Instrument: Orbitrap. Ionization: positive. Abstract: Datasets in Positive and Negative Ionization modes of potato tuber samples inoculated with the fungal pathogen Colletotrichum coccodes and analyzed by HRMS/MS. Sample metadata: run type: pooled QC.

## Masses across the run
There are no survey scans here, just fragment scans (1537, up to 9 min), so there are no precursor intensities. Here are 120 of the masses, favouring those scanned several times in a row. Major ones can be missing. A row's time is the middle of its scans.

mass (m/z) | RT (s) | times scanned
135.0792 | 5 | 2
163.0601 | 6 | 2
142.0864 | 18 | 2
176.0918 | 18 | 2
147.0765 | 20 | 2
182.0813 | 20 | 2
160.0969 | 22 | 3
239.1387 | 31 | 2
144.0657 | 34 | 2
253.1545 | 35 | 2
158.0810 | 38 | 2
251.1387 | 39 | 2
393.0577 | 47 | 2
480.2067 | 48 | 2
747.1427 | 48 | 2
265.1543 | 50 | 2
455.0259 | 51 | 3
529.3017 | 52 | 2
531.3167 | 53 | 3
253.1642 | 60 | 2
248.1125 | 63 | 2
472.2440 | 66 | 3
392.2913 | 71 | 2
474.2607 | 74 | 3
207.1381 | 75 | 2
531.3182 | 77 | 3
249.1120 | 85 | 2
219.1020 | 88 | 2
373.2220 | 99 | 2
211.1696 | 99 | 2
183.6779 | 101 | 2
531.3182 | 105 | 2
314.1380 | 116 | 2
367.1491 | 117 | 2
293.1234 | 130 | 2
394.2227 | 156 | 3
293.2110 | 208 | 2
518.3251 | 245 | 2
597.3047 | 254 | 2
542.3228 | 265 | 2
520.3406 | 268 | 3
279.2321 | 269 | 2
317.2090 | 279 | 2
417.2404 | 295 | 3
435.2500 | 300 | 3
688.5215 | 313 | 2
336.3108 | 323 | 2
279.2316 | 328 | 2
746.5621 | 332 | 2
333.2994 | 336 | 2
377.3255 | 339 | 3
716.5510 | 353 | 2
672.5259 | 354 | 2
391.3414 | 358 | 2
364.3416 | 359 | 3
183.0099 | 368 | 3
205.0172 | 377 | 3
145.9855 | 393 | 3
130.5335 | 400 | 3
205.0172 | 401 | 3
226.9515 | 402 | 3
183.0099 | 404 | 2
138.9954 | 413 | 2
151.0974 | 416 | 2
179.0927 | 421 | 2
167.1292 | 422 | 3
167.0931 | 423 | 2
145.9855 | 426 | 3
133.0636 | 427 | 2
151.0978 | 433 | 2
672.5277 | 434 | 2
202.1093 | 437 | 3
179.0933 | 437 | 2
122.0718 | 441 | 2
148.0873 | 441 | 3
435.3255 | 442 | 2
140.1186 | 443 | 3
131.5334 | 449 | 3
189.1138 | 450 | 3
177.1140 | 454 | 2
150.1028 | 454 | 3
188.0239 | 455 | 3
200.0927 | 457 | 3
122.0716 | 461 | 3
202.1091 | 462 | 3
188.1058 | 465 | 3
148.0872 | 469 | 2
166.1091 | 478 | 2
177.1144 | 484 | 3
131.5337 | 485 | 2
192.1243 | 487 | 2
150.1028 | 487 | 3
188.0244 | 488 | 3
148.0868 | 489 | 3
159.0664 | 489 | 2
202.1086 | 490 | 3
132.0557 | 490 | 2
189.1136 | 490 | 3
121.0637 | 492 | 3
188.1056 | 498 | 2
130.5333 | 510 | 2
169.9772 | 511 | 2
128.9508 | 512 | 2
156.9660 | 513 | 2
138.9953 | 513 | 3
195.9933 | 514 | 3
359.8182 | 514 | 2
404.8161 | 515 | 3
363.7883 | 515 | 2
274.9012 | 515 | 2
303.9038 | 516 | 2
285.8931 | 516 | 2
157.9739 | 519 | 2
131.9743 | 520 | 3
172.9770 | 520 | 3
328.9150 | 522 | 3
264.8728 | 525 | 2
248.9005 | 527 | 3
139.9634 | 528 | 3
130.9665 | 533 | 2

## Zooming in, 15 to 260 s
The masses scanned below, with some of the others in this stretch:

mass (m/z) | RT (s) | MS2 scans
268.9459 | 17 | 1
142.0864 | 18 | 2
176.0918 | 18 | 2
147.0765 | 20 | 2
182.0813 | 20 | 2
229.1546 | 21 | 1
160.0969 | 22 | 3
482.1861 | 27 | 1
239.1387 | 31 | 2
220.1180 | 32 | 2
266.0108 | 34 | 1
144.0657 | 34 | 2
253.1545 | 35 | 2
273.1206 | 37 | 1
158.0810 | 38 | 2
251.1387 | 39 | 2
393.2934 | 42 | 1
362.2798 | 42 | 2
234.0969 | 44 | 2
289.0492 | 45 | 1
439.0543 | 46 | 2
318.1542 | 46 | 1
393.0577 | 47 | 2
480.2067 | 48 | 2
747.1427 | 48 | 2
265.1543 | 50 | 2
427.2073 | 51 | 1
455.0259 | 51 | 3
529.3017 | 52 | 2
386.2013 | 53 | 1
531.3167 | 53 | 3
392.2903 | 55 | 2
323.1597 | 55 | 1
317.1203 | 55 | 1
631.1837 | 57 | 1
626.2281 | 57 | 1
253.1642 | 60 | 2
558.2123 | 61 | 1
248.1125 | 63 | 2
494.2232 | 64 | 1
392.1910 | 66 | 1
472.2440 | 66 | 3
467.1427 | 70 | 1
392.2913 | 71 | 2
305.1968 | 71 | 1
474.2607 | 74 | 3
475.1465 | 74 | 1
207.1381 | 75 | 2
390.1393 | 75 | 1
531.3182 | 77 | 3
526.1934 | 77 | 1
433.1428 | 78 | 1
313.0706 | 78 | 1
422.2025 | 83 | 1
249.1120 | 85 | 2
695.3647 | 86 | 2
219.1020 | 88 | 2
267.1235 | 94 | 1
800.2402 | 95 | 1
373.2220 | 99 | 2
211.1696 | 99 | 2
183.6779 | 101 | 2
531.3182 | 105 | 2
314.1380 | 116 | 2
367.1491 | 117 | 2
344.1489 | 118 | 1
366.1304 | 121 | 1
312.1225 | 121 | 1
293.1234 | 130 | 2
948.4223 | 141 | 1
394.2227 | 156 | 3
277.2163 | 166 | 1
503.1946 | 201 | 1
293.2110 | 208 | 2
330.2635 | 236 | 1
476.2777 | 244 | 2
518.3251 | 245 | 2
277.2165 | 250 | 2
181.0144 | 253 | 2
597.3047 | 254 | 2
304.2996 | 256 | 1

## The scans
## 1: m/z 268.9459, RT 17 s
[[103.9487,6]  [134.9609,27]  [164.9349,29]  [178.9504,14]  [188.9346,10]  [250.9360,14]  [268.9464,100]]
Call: Likely inorganic or metal-containing ion.

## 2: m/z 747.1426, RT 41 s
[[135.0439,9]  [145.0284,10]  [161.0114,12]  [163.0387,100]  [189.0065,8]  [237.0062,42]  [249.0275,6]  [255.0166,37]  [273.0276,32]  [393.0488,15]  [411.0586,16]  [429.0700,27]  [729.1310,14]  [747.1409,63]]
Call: Tentative formulas, best first: C22H39N2O22S2+ 0.21. Losses from the precursor: H2O to 729.1310.

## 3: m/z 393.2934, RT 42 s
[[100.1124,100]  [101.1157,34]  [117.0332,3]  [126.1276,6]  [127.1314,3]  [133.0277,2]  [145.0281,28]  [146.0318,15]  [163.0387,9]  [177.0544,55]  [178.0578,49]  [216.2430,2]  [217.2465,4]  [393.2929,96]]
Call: C22H38N3O3+; most likely C22H37N3O3 as [M+H]+. No structure assigned. What was isolated is the M+1 isotope of that ion.

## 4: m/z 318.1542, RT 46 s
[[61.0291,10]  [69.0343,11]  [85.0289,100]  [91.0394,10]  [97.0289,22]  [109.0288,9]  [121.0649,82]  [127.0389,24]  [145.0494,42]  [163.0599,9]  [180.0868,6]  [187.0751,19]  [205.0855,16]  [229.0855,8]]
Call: [M+NH4]+, C14H20O7, OCC1OC(OCCc2ccc(O)cc2)C(O)C(O)C1O, Salidroside [level 2] Could also be 2-[4-(2-hydroxyethyl)phenoxy]-6-(hydroxymethyl)oxane-3,4,5-triol (OCCc1ccc(OC2OC(CO)C(O)C(O)C2O)cc1).
Peak formulas, by exact mass:
- 229.0855: C14H13O3+
- 205.0855: C12H13O3+
- 187.0751: C12H11O2+
- 163.0599: C6H11O5+
- 145.0494: C6H9O4+
- 127.0389: C6H7O3+
- 121.0649: C8H9O+
- 109.0288: C6H5O2+
- 97.0289: C5H5O2+
- 91.0394: C3H7O3+
- 85.0289: C4H5O2+
- 69.0343: C4H5O+
- 61.0291: C2H5O2+

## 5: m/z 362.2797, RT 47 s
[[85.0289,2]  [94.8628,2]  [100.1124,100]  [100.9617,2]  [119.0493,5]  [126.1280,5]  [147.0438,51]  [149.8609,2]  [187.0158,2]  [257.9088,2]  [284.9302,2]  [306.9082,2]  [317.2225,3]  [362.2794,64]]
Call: C21H36N3O2+; most likely C21H35N3O2 as [M+H]+. No structure assigned.
Peak formulas, by exact mass:
- 362.2794: precursor
- 147.0438: C9H7O2+
- 126.1280: C8H16N+
- 119.0493: C8H7O+
- 100.1124: C6H14N+
Structure candidates for C21H35N3O2 [M+H]+, most likely first:
- CN(C)CCCCN(CCCCN(C)C)C(=O)C=Cc1ccc(O)cc1 (in silico) 23%
- none of these 77%

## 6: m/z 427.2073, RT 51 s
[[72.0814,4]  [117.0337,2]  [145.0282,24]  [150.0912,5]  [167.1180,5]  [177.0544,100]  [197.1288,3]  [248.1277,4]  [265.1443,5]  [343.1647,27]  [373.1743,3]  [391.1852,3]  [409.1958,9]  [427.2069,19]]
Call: C20H31N2O8+; most likely C20H30N2O8 as [M+H]+. No structure assigned.
Peak formulas, by exact mass:
- 427.2069: precursor
- 409.1958: C20H29N2O7+ (H2O lost)
- 343.1647: C19H23N2O4+
- 265.1443: C15H21O4+
- 248.1277: C14H18NO3+
- 177.0544: C10H9O3+
- 167.1180: C9H15N2O+
- 150.0912: C9H12NO+
- 145.0282: C9H5O2+
- 72.0814: C4H10N+
Structure candidates for C20H30N2O8 [M+H]+, most likely first:
- COc1cc(C=CC(=O)NCCCCNCC(=O)C(O)C(O)C(O)CO)ccc1O (in silico) 22%
- none of these 78%

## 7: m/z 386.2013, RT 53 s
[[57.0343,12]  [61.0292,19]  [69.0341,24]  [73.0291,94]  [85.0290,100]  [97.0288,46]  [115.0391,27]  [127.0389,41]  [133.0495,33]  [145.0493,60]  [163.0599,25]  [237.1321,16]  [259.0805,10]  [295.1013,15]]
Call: C15H32NO10+; most likely C15H28O10 as [M+NH4]+. No structure assigned.
Peak formulas, by exact mass:
- 237.1321: C10H21O6+
- 163.0599: C6H11O5+
- 145.0493: C6H9O4+
- 133.0495: C5H9O4+
- 127.0389: C6H7O3+
- 115.0391: C5H7O3+
- 97.0288: C5H5O2+
- 85.0290: C4H5O2+
- 73.0291: C3H5O2+
- 69.0341: C4H5O+
- 61.0292: C2H5O2+
- 57.0343: C3H5O+
Structure candidates for C15H28O10 [M+NH4]+, most likely first:
- CCCCOC1OC(COC2OCC(O)C(O)C2O)C(O)C(O)C1O (in silico) 7%
- CCC(C)OC1OC(COC2OCC(O)C(O)C2O)C(O)C(O)C1O (in silico) 5%
- CC(C)COC1OC(COC2OCC(O)C(O)C2O)C(O)C(O)C1O (in silico) 4%
- none of these 84%

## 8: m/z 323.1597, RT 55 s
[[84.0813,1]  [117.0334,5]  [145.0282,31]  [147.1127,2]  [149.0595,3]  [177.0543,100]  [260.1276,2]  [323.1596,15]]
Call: C16H23N2O5+; most likely C16H22N2O5 as [M+H]+. No structure assigned.
Peak formulas, by exact mass:
- 323.1596: precursor
- 177.0543: C10H9O3+
- 145.0282: C9H5O2+
- 117.0334: C8H5O+
Structure candidates for C16H22N2O5 [M+H]+, most likely first:
- Feruloyl lysine, COc1cc(C=CC(=O)NCCCCC(N)C(=O)O)ccc1O (in silico) 12%
- COc1cc(C=CC(=O)NC(CCCCN)C(=O)O)ccc1O (in silico) 3%
- none of these 85%

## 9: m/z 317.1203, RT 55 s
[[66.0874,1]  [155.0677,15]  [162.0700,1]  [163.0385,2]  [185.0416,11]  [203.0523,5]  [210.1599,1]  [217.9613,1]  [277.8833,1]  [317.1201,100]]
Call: C12H22NaO8+; most likely C12H22O8 as [M+Na]+. No structure assigned.
Peak formulas, by exact mass:
- 317.1201: precursor
- 203.0523: C6H12NaO6+
- 185.0416: C6H10NaO5+
- 163.0385: C9H7O3+
- 155.0677: C6H12NaO3+

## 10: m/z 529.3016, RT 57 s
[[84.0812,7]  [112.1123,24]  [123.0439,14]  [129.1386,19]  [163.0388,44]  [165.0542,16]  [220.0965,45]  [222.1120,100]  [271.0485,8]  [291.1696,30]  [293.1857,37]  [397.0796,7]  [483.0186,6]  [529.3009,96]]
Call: C28H41N4O6+; most likely C28H40N4O6 as [M+H]+. No structure assigned. Likely class: Phenols.
Peak formulas, by exact mass:
- 529.3009: precursor
- 293.1857: C16H25N2O3+
- 291.1696: C16H23N2O3+
- 222.1120: C12H16NO3+
- 220.0965: C12H14NO3+
- 165.0542: C9H9O3+
- 163.0388: C9H7O3+
- 129.1386: C7H17N2+
- 123.0439: C7H7O2+
- 112.1123: C7H14N+
- 84.0812: C5H10N+

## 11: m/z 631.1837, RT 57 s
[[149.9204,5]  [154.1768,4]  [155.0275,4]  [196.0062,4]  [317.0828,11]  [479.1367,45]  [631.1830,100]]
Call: The ion is C25H36NaO17+.
Peak formulas, by exact mass:
- 631.1830: precursor
- 479.1367: C17H28NaO14+

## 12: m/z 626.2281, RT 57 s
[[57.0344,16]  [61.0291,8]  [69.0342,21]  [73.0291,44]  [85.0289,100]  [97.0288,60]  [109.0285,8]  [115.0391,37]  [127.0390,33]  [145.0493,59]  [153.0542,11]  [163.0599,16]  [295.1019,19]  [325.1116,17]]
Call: C25H40NO17+; most likely C25H36O17 as [M+NH4]+. No structure assigned.
Peak formulas, by exact mass:
- 325.1116: C12H21O10+
- 295.1019: C11H19O9+
- 163.0599: C6H11O5+
- 153.0542: C8H9O3+
- 145.0493: C6H9O4+
- 127.0390: C6H7O3+
- 115.0391: C5H7O3+
- 109.0285: C6H5O2+
- 97.0288: C5H5O2+
- 85.0289: C4H5O2+
- 73.0291: C3H5O2+
- 69.0342: C4H5O+
- 61.0291: C2H5O2+
- 57.0344: C3H5O+

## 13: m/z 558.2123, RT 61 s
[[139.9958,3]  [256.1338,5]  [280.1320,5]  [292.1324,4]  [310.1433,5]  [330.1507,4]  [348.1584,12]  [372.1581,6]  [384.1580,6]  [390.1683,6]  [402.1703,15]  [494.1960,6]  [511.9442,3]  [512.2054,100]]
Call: Tentative formulas, best first: C32H32NO8+ 0.39. Losses from the precursor: CH2O2 to 512.2054.

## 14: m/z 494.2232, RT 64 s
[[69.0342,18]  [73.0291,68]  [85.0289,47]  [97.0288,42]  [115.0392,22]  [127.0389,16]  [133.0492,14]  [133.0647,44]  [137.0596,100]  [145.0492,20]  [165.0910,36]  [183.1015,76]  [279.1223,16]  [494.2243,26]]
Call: C21H36NO12+; most likely C21H32O12 as [M+NH4]+. No structure assigned.
Peak formulas, by exact mass:
- 494.2243: precursor
- 183.1015: C10H15O3+
- 165.0910: C10H13O2+
- 145.0492: C6H9O4+
- 137.0596: C8H9O2+
- 133.0647: C9H9O+
- 133.0492: C5H9O4+
- 127.0389: C6H7O3+
- 115.0392: C5H7O3+
- 97.0288: C5H5O2+
- 85.0289: C4H5O2+
- 73.0291: C3H5O2+
- 69.0342: C4H5O+
Structure candidates for C21H32O12 [M+NH4]+, most likely first:
- COc1cc(CCCO)ccc1OC1OC(COC2OCC(O)C(O)C2O)C(O)C(O)C1O (in silico) 17%
- none of these 83%

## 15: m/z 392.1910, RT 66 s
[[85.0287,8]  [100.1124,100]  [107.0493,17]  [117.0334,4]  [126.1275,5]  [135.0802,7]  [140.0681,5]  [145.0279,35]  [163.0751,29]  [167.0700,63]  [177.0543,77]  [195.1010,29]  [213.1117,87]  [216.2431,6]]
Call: The ion is C17H30NO9+.
Peak formulas, by exact mass:
- 213.1117: C11H17O4+
- 195.1010: C11H15O3+
- 177.0543: C10H9O3+
- 167.0700: C9H11O3+
- 163.0751: C10H11O2+
- 145.0279: C9H5O2+
- 135.0802: C9H11O+
- 117.0334: C8H5O+
- 107.0493: C7H7O+
- 85.0287: C4H5O2+

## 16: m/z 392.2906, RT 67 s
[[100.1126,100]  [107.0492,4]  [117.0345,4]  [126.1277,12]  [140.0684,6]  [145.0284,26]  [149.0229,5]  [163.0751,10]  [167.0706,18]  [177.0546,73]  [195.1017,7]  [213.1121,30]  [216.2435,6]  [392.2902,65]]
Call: C22H38N3O3+; most likely C22H37N3O3 as [M+H]+. No structure assigned.
Peak formulas, by exact mass:
- 392.2902: precursor
- 216.2435: C12H30N3+
- 213.1121: C9H15N3O3+•
- 195.1017: C11H15O3+
- 177.0546: C10H9O3+
- 167.0706: C9H11O3+
- 163.0751: C10H11O2+
- 149.0229: C8H5O3+
- 145.0284: C9H5O2+
- 126.1277: C8H16N+
- 100.1126: C6H14N+
Structure candidates for C22H37N3O3 [M+H]+, most likely first:
- COc1cc(C=CC(=O)N(CCCCN(C)C)CCCCN(C)C)ccc1O (in silico) 19%
- none of these 81%

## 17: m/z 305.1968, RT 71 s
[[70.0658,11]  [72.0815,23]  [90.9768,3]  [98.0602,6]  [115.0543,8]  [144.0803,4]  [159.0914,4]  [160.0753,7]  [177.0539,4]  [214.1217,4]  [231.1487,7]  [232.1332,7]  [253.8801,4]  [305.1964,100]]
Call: Best ion formula, uncertain: C16H25N4O2+.
Peak formulas, by exact mass:
- 305.1964: precursor
- 232.1332: C14H18NO2+ (C2H7N3 lost)
- 231.1487: C14H19N2O+ (C2H6N2O lost)
- 177.0539: C8H7N3O2+•
- 160.0753: C10H10NO+
- 159.0914: C10H11N2+
- 144.0803: C10H10N+
- 115.0543: C9H7+
- 98.0602: C5H8NO+
- 72.0815: C4H10N+
- 70.0658: C4H8N+

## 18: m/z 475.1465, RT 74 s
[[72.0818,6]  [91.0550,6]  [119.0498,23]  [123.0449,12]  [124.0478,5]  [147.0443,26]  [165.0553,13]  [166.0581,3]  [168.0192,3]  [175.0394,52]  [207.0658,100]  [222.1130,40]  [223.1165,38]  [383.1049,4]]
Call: C20H27O13+; most likely C20H26O13 as [M+H]+. No structure assigned.
Peak formulas, by exact mass:
- 223.1165: C9H19O6+
- 207.0658: C11H11O4+
- 175.0394: C10H7O3+
- 165.0553: C9H9O3+
- 147.0443: C9H7O2+
- 123.0449: C7H7O2+
- 119.0498: C8H7O+
- 91.0550: C7H7+
Structure candidates for C20H26O13 [M+H]+, most likely first:
- COc1cc(C=CC(=O)OCC(O)CO)cc(OC)c1OC1OC(C(=O)O)C(O)C(O)C1O (in silico) 13%
- none of these 87%

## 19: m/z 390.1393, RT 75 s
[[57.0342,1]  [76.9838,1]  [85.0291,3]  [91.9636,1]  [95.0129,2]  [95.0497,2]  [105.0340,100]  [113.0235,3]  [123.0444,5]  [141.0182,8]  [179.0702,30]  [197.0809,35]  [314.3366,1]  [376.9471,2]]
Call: C16H24NO10+; most likely C16H20O10 as [M+NH4]+. No structure assigned.
Peak formulas, by exact mass:
- 197.0809: C10H13O4+
- 179.0702: C10H11O3+
- 141.0182: C6H5O4+
- 123.0444: C7H7O2+
- 105.0340: C7H5O+

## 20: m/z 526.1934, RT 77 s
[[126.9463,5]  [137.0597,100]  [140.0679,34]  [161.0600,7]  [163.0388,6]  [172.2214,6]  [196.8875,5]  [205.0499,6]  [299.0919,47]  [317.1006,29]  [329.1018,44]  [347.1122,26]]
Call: C24H32NO12+; most likely C24H28O12 as [M+NH4]+. No structure assigned.
Peak formulas, by exact mass:
- 347.1122: C18H19O7+
- 329.1018: C18H17O6+
- 317.1006: C17H17O6+
- 299.0919: C17H15O5+
- 205.0499: C11H9O4+
- 163.0388: C9H7O3+
- 161.0600: C10H9O2+
- 137.0597: C8H9O2+

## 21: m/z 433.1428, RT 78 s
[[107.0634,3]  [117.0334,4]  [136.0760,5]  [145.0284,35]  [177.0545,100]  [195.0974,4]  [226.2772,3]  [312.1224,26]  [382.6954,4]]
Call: C21H25N2O6S+; most likely C21H24N2O6S as [M+H]+. No structure assigned.
Peak formulas, by exact mass:
- 312.1224: C18H18NO4+
- 177.0545: C10H9O3+
- 145.0284: C9H5O2+
- 136.0760: C8H10NO+
Structure candidates for C21H24N2O6S [M+H]+, most likely first:
- COc1cc(C=CC(=O)NCC(SCC(N)C(=O)O)c2ccc(O)cc2)ccc1O (in silico) 12%
- none of these 88%

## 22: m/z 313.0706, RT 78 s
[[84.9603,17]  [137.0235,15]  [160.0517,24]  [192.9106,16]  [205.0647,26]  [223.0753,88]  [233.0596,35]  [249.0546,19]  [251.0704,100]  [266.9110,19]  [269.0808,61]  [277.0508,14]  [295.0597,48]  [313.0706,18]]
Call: [M+H]+ of C17H12O6. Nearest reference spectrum 4-(3,4-dihydroxyphenyl)-6,7-dihydroxynaphthalene-2-carboxylic acid, c1cc(-c2cc(C(=O)O)cc3cc(O)c(O)cc23)cc(O)c1O; the fit is partial, so an isomer is as likely.
Peak formulas, by exact mass:
- 313.0706: precursor
- 295.0597: C17H11O5+ (H2O lost)
- 277.0508: C17H9O4+ (2 H2O lost)
- 269.0808: C16H13O4+ (CO2 lost)
- 251.0704: C16H11O3+ (CH2O3 lost)
- 249.0546: C16H9O3+ (CH2O2 + H2O lost)
- 233.0596: C16H9O2+ (CH4O4 lost)
- 223.0753: C15H11O2+ (C2H2O4 lost)
- 205.0647: C15H9O+
- 160.0517: C10H8O2+•

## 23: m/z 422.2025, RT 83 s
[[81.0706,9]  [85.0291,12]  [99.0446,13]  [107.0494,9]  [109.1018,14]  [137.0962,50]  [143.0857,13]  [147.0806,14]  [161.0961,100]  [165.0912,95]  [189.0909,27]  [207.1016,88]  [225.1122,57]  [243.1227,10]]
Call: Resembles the [M+NH4]+ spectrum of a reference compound (CC1=C(COC2OC(CO)C(O)C(O)C2O)C(C(CO)C(=O)O)CC1, m/z 380.1915); the precursor differs by +C2H2O. So [M+NH4]+ of C18H28O10. The scaffold is a hypothesis.
Peak formulas, by exact mass:
- 225.1122: C12H17O4+
- 207.1016: C12H15O3+
- 189.0909: C12H13O2+
- 165.0912: C10H13O2+
- 161.0961: C11H13O+
- 147.0806: C10H11O+
- 137.0962: C9H13O+
- 109.1018: C8H13+

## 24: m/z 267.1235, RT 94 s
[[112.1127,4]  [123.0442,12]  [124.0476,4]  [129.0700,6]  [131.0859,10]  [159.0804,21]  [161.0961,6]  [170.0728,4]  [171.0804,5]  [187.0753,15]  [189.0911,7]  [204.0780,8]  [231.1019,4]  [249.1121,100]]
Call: C14H19O5+; most likely C14H18O5 as [M+H]+. No structure assigned.
Peak formulas, by exact mass:
- 249.1121: C14H17O4+ (H2O lost)
- 231.1019: C14H15O3+ (2 H2O lost)
- 189.0911: C12H13O2+ (C2H6O3 lost)
- 187.0753: C12H11O2+
- 171.0804: C12H11O+
- 161.0961: C11H13O+
- 159.0804: C11H11O+
- 131.0859: C10H11+
- 129.0700: C10H9+
- 123.0442: C7H7O2+

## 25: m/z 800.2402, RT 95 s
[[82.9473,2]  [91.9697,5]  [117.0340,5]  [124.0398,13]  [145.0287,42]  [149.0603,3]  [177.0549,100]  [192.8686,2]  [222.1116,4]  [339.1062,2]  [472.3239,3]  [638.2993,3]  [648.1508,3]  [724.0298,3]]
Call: Best ion formula, uncertain: C38H42NO18+.
Peak formulas, by exact mass:
- 177.0549: C10H9O3+
- 145.0287: C9H5O2+
- 124.0398: C6H6NO2+
- 117.0340: C8H5O+

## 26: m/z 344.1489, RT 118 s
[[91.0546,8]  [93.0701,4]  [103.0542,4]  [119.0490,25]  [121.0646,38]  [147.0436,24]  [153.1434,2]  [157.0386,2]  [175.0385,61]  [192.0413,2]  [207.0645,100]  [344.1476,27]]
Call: Neutral formula C19H21NO5 ([M+H]+); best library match N-trans-Sinapoyltyramine, SMILES COc1cc(C=CC(=O)NCCc2ccc(O)cc2)cc(OC)c1O. A positional isomer or stereoisomer could give the same spectrum.
Peak formulas, by exact mass:
- 344.1476: precursor
- 207.0645: C11H11O4+ from *C(=O)C=Cc1cc(OC)c(O)c(OC)c1
- 175.0385: C10H7O3+
- 147.0436: C9H7O2+ coumaroyl acylium
- 121.0646: C8H9O+ from *CCc1ccc(O)cc1
- 119.0490: C8H7O+
- 103.0542: C8H7+
- 93.0701: C7H9+
- 91.0546: C7H7+ benzyl/tropylium

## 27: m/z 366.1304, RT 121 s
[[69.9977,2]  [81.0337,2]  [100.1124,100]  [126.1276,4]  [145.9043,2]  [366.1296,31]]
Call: Elutes with scan 26, and the two masses fit one molecule, C19H21NO5, as [M+H]+ there and [M+Na]+ here. [M+Na]+ of C19H21NO5, probably N-trans-Sinapoyltyramine, COc1cc(C=CC(=O)NCCc2ccc(O)cc2)cc(OC)c1O. Likely class: Cinnamic acids and derivatives. This ion alone may not settle the call.
Peak formulas, by exact mass:
- 366.1296: precursor
- 126.1276: C8H16N+
- 100.1124: C6H14N+

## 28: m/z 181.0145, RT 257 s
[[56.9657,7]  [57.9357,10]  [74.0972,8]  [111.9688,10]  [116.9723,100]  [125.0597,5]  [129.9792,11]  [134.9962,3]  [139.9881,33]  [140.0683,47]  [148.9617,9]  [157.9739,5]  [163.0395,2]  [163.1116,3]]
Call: Likely inorganic or metal-containing ion.

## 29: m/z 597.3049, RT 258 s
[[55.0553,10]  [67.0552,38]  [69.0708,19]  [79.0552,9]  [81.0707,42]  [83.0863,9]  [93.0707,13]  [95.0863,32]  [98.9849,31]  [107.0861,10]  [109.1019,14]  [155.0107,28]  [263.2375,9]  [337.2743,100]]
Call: Tentatively the lipid LPI 18:2 (C27H49O12P, [M+H]+).
Peak formulas, by exact mass:
- 337.2743: C21H37O3+
- 263.2375: C18H31O+
- 155.0107: C3H8O5P+
- 109.1019: C8H13+
- 107.0861: C8H11+
- 98.9849: H4O4P+
- 95.0863: C7H11+
- 93.0707: C7H9+
- 83.0863: C6H11+
- 81.0707: C6H9+
- 79.0552: C6H7+
- 69.0708: C5H9+
- 67.0552: C5H7+
- 55.0553: C4H7+

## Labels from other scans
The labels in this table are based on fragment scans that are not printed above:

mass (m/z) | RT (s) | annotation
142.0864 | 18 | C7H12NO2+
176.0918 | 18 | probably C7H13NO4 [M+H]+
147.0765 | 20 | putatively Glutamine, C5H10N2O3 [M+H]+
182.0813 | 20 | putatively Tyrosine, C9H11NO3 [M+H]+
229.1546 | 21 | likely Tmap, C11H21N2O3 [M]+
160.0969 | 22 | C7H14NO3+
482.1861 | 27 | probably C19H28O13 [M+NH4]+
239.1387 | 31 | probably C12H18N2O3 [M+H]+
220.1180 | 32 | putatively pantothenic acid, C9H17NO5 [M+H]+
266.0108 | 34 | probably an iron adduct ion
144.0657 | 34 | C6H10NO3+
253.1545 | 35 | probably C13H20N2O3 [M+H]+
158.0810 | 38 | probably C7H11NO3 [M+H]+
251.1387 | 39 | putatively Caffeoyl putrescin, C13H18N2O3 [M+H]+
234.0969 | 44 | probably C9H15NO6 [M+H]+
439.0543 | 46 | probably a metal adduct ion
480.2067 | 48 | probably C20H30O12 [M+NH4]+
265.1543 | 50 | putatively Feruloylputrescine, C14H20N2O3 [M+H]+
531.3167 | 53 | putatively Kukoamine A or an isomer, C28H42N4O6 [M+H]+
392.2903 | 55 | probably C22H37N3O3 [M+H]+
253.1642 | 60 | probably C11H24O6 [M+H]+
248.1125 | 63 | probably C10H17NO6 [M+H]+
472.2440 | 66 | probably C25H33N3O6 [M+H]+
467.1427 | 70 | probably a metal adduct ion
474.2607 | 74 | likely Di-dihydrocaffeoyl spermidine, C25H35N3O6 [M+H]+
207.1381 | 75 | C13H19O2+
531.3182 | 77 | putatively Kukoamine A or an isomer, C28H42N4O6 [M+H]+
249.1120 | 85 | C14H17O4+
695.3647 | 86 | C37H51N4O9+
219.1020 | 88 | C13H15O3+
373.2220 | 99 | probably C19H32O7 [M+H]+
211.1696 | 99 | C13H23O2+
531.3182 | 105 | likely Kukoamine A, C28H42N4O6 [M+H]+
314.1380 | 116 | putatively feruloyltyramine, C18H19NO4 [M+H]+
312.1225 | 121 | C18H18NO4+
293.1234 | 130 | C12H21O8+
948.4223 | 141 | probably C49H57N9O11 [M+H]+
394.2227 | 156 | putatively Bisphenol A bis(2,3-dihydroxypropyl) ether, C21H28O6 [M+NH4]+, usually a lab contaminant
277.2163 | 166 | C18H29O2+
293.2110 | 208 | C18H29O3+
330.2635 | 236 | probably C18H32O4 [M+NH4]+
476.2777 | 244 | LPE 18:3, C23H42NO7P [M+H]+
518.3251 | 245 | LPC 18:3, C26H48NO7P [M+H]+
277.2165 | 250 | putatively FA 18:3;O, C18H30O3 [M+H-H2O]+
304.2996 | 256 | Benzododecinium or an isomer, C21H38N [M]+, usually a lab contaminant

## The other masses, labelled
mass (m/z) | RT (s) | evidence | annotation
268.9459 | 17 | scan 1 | probably an inorganic or metal-containing ion
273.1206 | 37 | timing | probably [M+Na]+ of the molecule that gives 251.1387 (putatively Caffeoyl putrescin)
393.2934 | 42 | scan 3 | perhaps an isotope peak of C22H38N3O3+
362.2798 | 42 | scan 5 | probably C21H35N3O2 [M+H]+
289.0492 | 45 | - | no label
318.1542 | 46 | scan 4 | putatively Salidroside or an isomer, C14H20O7 [M+NH4]+
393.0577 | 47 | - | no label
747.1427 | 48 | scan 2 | no label
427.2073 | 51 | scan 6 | probably C20H30N2O8 [M+H]+
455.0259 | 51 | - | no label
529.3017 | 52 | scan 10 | probably C28H40N4O6 [M+H]+
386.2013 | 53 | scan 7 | probably C15H28O10 [M+NH4]+
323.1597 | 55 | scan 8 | probably C16H22N2O5 [M+H]+
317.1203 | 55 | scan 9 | probably C12H22O8 [M+Na]+
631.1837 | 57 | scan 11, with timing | probably [M+Na]+ of the molecule that gives 626.2281 (C25H36O17)
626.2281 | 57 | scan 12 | probably C25H36O17 [M+NH4]+
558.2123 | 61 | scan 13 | no label
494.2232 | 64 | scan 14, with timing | probably C21H32O12 [M+NH4]+, though it may just be [M+Na]+ of the molecule that gives 472.2440 (C25H33N3O6)
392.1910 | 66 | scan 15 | C17H30NO9+
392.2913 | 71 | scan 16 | probably C22H37N3O3 [M+H]+
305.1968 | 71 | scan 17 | tentatively C16H25N4O2+
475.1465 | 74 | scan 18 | probably C20H26O13 [M+H]+
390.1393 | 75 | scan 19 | probably C16H20O10 [M+NH4]+
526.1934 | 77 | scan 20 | probably C24H28O12 [M+NH4]+
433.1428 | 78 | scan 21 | probably C21H24N2O6S [M+H]+
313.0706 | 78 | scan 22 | tentatively 4-(3,4-dihydroxyphenyl)-6,7-dihydroxynaphthalene-2-carboxylic acid or an isomer, C17H12O6 [M+H]+
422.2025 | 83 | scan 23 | probably C18H28O10 [M+NH4]+
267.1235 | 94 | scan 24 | probably C14H18O5 [M+H]+
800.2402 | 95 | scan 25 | tentatively C38H42NO18+
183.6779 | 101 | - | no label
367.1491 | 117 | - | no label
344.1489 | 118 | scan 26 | putatively N-trans-Sinapoyltyramine, C19H21NO5 [M+H]+
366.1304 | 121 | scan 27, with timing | probably [M+Na]+ of the molecule that gives 344.1489 (putatively N-trans-Sinapoyltyramine)
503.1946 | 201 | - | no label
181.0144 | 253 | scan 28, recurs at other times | probably an inorganic or metal-containing ion (perhaps background, or a peak's tail)
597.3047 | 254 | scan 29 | tentatively LPI 18:2, C27H49O12P [M+H]+

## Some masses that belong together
- At 39 s, 2 masses probably come from one molecule, putatively Caffeoyl putrescin (C13H18N2O3): 251.1387 [M+H]+ and 273.1206 [M+Na]+.
- At 57 s, 2 masses probably come from one molecule, C25H36O17: 626.2281 [M+NH4]+ and 631.1837 [M+Na]+.
- At 118 s, 2 masses probably come from one molecule, putatively N-trans-Sinapoyltyramine (C19H21NO5): 344.1489 [M+H]+ and 366.1304 [M+Na]+.